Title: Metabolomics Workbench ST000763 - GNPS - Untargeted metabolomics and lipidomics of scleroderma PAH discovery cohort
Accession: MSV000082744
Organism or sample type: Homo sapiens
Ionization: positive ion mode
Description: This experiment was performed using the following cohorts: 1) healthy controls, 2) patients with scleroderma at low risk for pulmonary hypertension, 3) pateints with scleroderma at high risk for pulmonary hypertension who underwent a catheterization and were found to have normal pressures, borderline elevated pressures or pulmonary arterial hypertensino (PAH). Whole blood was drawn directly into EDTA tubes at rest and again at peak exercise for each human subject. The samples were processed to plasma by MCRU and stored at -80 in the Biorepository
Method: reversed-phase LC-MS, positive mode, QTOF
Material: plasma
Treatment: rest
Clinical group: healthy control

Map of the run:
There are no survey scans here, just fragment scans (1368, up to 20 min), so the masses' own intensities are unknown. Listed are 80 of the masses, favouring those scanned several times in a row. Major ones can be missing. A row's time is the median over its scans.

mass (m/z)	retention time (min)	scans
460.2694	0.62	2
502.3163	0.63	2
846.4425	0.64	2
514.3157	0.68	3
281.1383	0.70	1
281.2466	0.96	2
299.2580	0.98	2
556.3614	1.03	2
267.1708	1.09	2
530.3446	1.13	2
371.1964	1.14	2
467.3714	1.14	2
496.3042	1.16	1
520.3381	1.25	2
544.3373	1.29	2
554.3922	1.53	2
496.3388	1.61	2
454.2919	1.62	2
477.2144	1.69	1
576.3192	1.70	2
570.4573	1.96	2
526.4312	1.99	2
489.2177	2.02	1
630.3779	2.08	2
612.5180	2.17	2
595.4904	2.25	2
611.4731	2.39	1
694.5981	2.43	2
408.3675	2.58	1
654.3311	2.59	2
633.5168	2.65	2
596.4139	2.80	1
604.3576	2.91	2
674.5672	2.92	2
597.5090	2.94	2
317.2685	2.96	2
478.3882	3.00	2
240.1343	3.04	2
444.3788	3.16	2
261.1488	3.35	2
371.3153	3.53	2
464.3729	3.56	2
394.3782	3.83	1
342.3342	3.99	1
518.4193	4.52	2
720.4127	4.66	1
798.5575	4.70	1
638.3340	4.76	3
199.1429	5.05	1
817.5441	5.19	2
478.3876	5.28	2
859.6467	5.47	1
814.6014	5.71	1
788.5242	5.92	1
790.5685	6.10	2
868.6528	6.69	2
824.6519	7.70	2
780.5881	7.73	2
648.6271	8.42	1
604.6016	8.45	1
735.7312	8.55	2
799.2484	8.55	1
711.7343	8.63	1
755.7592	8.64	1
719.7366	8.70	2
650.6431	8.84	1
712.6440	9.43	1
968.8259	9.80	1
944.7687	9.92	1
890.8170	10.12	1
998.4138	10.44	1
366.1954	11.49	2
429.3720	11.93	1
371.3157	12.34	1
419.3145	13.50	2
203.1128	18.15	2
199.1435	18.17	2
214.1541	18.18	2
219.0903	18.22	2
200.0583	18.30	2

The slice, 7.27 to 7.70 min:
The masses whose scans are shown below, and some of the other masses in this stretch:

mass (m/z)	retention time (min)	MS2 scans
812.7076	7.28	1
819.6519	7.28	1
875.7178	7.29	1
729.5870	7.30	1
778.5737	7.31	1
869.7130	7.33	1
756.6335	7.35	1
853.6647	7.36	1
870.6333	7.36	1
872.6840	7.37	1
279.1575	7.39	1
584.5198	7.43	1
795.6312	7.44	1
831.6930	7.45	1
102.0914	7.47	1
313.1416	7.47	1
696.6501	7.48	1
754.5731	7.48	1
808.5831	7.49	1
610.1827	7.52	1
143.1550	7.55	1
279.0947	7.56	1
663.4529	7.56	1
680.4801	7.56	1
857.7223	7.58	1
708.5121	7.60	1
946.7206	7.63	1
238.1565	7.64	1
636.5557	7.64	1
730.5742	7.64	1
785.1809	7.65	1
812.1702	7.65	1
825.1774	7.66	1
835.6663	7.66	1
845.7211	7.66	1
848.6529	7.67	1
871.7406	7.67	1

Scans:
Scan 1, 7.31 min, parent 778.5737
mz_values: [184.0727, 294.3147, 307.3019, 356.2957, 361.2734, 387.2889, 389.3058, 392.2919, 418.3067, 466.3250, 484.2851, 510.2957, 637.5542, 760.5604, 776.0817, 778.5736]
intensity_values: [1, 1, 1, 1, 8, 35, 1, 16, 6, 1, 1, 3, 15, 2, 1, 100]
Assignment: Tentatively the lipid PE O-40:6 (C45H80NO7P, [M+H]+). Confidence 0.55.
Assigned peaks:
m/z 361.2734 C23H37O3+
m/z 387.2889 C25H39O3+
m/z 392.2919 C20H43NO4P+
m/z 418.3067 C22H45NO4P+
m/z 510.2957 C27H45NO6P+
m/z 760.5604 C45H79NO6P+ loss of H2O
m/z 778.5736 C45H81NO7P+ precursor

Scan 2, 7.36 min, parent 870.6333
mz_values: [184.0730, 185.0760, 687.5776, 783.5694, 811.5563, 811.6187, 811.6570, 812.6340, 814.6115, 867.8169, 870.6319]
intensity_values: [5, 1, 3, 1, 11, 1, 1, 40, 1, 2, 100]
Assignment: Probably PC O-42:6, C50H90NO7P, as [M+Na]+. A better scan would help confirm this. Confidence 0.79.

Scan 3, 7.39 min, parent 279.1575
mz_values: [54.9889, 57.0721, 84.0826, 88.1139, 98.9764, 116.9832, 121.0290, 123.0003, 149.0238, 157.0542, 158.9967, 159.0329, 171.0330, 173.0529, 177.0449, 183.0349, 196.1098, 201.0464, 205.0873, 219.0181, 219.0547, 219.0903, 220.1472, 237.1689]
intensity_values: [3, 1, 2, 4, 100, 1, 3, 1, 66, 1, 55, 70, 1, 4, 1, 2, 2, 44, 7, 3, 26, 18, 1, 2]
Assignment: Probably not a sample metabolite as such: calcium adduct ion, CaC10H27N2O4+. Confidence 0.73.

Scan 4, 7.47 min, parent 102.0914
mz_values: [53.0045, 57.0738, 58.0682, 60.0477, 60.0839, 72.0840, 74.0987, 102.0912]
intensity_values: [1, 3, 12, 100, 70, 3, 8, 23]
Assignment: Ion formula probably C5H12NO+.

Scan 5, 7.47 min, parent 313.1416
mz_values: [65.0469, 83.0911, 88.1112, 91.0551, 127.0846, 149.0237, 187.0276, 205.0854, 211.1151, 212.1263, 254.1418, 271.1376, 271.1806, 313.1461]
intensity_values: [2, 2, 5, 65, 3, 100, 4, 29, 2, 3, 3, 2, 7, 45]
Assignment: Likely Benzyl butyl phthalate, CCCCOC(=O)c1ccccc1C(=O)OCc1ccccc1 or a close isomer (C19H20O4, [M+H]+). Confidence 0.80. Class: Benzene and substituted derivatives.
Ranked candidates for C19H20O4 [M+H]+:
Benzyl butyl phthalate, CCCCOC(=O)c1ccccc1C(=O)OCc1ccccc1 (0.44)
none of these (0.56)
Assigned peaks:
m/z 91.0551 C7H7+
m/z 149.0237 C8H5O3+
m/z 205.0854 C12H13O3+
m/z 313.1461 C19H21O4+ precursor

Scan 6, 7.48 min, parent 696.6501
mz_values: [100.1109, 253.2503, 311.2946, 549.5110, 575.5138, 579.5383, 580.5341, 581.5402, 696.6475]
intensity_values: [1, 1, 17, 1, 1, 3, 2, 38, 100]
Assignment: Tentatively 2-hydroxyethyl-methyl-bis(2-octadecanoyloxyethyl)azanium, CCCCCCCCCCCCCCCCCC(=O)OCC[N+](C)(CCO)CCOC(=O)CCCCCCCCCCCCCCCCC or a related isomer (C43H86NO5, [M]+). Confidence 0.51.
Ranked candidates:
2-hydroxyethyl-methyl-bis(2-octadecanoyloxyethyl)azanium, CCCCCCCCCCCCCCCCCC(=O)OCC[N+](C)(CCO)CCOC(=O)CCCCCCCCCCCCCCCCC as [M]+ (0.41)
CCCCCCCCCCCCCCCCCC(=O)OCCN(CCCO)CCOC(=O)CCCCCCCCCCCCCCCCC as [M+H]+ (0.07)
none of these (0.52)
Assigned peaks:
m/z 311.2946 C20H39O2+
m/z 580.5341 C36H70NO4+
m/z 696.6475 C43H86NO5+ precursor

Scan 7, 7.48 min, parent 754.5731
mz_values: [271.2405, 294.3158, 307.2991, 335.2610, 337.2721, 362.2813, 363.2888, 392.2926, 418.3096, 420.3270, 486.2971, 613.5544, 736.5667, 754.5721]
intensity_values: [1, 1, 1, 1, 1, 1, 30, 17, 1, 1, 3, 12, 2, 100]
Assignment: Tentatively the lipid PE O-38:4 (C43H80NO7P, [M+H]+). Confidence 0.60.
Assigned peaks:
m/z 363.2888 C23H39O3+
m/z 392.2926 C20H43NO4P+
m/z 486.2971 C25H45NO6P+
m/z 613.5544 C41H73O3+
m/z 736.5667 C43H79NO6P+ loss of H2O
m/z 754.5721 C43H81NO7P+ precursor

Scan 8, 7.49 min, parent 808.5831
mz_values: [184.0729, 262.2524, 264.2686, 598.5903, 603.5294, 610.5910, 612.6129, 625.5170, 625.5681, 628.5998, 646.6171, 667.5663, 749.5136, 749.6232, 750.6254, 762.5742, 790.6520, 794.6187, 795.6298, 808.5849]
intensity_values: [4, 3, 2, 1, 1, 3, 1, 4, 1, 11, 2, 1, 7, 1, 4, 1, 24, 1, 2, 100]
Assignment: Ion formula probably C44H84NNaO8P+. Confidence 0.59. Class: Glycerophospholipids.
Assigned peaks:
m/z 262.2524 C18H32N+
m/z 264.2686 C18H34N+
m/z 749.5136 C41H75NaO8P+ loss of C3H9N
m/z 808.5849 C44H84NNaO8P+ precursor

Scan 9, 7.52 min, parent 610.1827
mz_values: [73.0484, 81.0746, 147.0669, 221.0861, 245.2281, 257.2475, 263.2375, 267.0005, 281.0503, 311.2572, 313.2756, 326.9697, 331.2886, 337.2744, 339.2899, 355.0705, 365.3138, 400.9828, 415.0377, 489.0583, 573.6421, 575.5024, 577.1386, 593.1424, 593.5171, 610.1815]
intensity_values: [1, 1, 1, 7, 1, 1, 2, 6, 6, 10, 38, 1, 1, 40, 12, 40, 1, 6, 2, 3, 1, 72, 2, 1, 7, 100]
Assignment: Reads as siloxane background ion. Confidence 0.95.

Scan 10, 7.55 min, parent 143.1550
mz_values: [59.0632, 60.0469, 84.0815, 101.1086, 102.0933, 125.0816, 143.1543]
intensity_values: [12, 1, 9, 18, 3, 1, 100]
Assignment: Neutral losses: C3H6 to 101.1086, C3H9N to 84.0815. By mass alone: 84.0815 C5H10N+. Possible markers: 84.0815 (lysine or pipecolate immonium).

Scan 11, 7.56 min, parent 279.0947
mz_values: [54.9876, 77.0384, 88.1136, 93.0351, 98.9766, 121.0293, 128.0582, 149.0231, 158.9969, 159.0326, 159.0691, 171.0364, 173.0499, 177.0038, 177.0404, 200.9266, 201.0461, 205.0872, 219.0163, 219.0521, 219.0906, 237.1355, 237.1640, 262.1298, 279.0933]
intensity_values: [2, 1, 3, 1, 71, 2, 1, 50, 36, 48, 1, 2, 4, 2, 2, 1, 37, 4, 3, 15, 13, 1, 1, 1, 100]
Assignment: Ion formula C18H16OP+; adduct and structure open. Some main peaks are unassigned, so the spectrum may be mixed.

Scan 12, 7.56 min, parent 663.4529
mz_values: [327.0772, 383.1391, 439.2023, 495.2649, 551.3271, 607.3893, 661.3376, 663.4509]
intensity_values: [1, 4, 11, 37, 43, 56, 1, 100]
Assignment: [M+H]+ of Tris(2,4-di-tert-butylphenyl)phosphate (C42H63O4P); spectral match. CC(C)(C)c1ccc(OP(=O)(Oc2ccc(C(C)(C)C)cc2C(C)(C)C)Oc2ccc(C(C)(C)C)cc2C(C)(C)C)c(C(C)(C)C)c1. Class: Organic acids and derivatives / Organic phosphoric acids and derivatives.
Assigned peaks:
m/z 383.1391 C22H24O4P+
m/z 439.2023 C26H32O4P+
m/z 495.2649 C30H40O4P+
m/z 551.3271 C34H48O4P+
m/z 607.3893 C38H56O4P+ loss of C4H8
m/z 663.4509 C42H64O4P+ precursor

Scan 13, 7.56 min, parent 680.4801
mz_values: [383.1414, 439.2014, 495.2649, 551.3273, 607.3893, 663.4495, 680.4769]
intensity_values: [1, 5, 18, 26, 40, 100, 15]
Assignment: Elutes with scan 12, and together they fit one molecule, C42H63O4P, as [M+H]+ there and [M+NH4]+ here. So this ion is probably C42H67NO4P+.

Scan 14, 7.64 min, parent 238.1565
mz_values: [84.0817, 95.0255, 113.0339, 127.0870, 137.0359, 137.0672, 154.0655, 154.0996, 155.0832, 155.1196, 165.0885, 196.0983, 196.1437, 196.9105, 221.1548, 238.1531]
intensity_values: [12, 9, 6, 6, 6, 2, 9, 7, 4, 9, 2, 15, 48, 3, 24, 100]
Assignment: By mass alone: 127.0870 C6H11N2O+, 84.0817 C5H10N+. Possible markers: 84.0817 (lysine or pipecolate immonium).

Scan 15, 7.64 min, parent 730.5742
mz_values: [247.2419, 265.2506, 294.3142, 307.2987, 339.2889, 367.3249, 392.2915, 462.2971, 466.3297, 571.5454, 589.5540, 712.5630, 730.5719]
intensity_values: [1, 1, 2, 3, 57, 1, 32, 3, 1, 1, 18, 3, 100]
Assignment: Tentatively the lipid PE O-36:2 (C41H80NO7P, [M+H]+). Confidence 0.55.
Assigned peaks:
m/z 307.2987 C21H39O+
m/z 339.2889 C21H39O3+
m/z 392.2915 C20H43NO4P+
m/z 462.2971 C23H45NO6P+
m/z 589.5540 C39H73O3+
m/z 712.5630 C41H79NO6P+ loss of H2O
m/z 730.5719 C41H81NO7P+ precursor

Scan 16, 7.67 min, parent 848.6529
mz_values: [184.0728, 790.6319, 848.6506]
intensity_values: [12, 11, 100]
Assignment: Ion formula probably C50H91NO7P+. A better scan would help confirm this. Confidence 0.73.
Assigned peaks:
m/z 184.0728 C5H15NO4P+
m/z 848.6506 C50H91NO7P+ precursor

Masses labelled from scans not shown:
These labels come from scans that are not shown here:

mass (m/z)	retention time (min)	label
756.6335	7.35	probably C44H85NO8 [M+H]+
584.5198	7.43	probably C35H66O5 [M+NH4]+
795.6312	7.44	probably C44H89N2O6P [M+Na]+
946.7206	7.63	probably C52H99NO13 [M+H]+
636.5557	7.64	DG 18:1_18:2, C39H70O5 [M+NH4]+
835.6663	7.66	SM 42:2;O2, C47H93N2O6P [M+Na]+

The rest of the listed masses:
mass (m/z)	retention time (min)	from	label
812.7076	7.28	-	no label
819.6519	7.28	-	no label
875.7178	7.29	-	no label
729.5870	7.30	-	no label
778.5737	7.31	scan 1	tentatively PE O-40:6, C45H80NO7P [M+H]+
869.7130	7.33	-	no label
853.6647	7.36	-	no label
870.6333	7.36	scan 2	likely PC O-42:6, C50H90NO7P [M+Na]+
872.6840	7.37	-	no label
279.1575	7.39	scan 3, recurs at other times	probably a calcium adduct ion (perhaps background, or a peak's tail)
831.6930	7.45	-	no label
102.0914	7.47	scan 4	tentatively C5H12NO+
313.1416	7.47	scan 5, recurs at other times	likely Benzyl butyl phthalate or an isomer, C19H20O4 [M+H]+, usually a lab contaminant (perhaps background, or a peak's tail)
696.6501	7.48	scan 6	tentatively 2-hydroxyethyl-methyl-bis(2-octadecanoyloxyethyl)azanium or an isomer, C43H86NO5 [M]+, usually a lab contaminant
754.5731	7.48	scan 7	tentatively PE O-38:4, C43H80NO7P [M+H]+
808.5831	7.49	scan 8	tentatively C44H84NNaO8P+
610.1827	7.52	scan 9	probably a siloxane background ion
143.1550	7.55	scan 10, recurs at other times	no label (perhaps background, or a peak's tail)
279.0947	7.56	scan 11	probably C18H16OP+ (the spectrum may be mixed)
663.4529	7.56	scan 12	putatively Tris(2,4-di-tert-butylphenyl)phosphate, C42H63O4P [M+H]+, usually a lab contaminant
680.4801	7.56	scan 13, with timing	probably [M+NH4]+ of the molecule that gives 663.4529 (putatively Tris(2,4-di-tert-butylphenyl)phosphate), usually a lab contaminant
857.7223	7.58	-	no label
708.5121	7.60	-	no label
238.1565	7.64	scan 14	no label
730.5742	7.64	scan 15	tentatively PE O-36:2, C41H80NO7P [M+H]+
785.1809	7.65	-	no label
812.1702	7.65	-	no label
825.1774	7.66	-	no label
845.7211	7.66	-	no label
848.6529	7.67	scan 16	tentatively C50H91NO7P+
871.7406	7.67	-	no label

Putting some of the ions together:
- At 7.56 min, 2 masses probably come from one molecule, putatively Tris(2,4-di-tert-butylphenyl)phosphate (C42H63O4P), usually a lab contaminant: 663.4529 [M+H]+ and 680.4801 [M+NH4]+.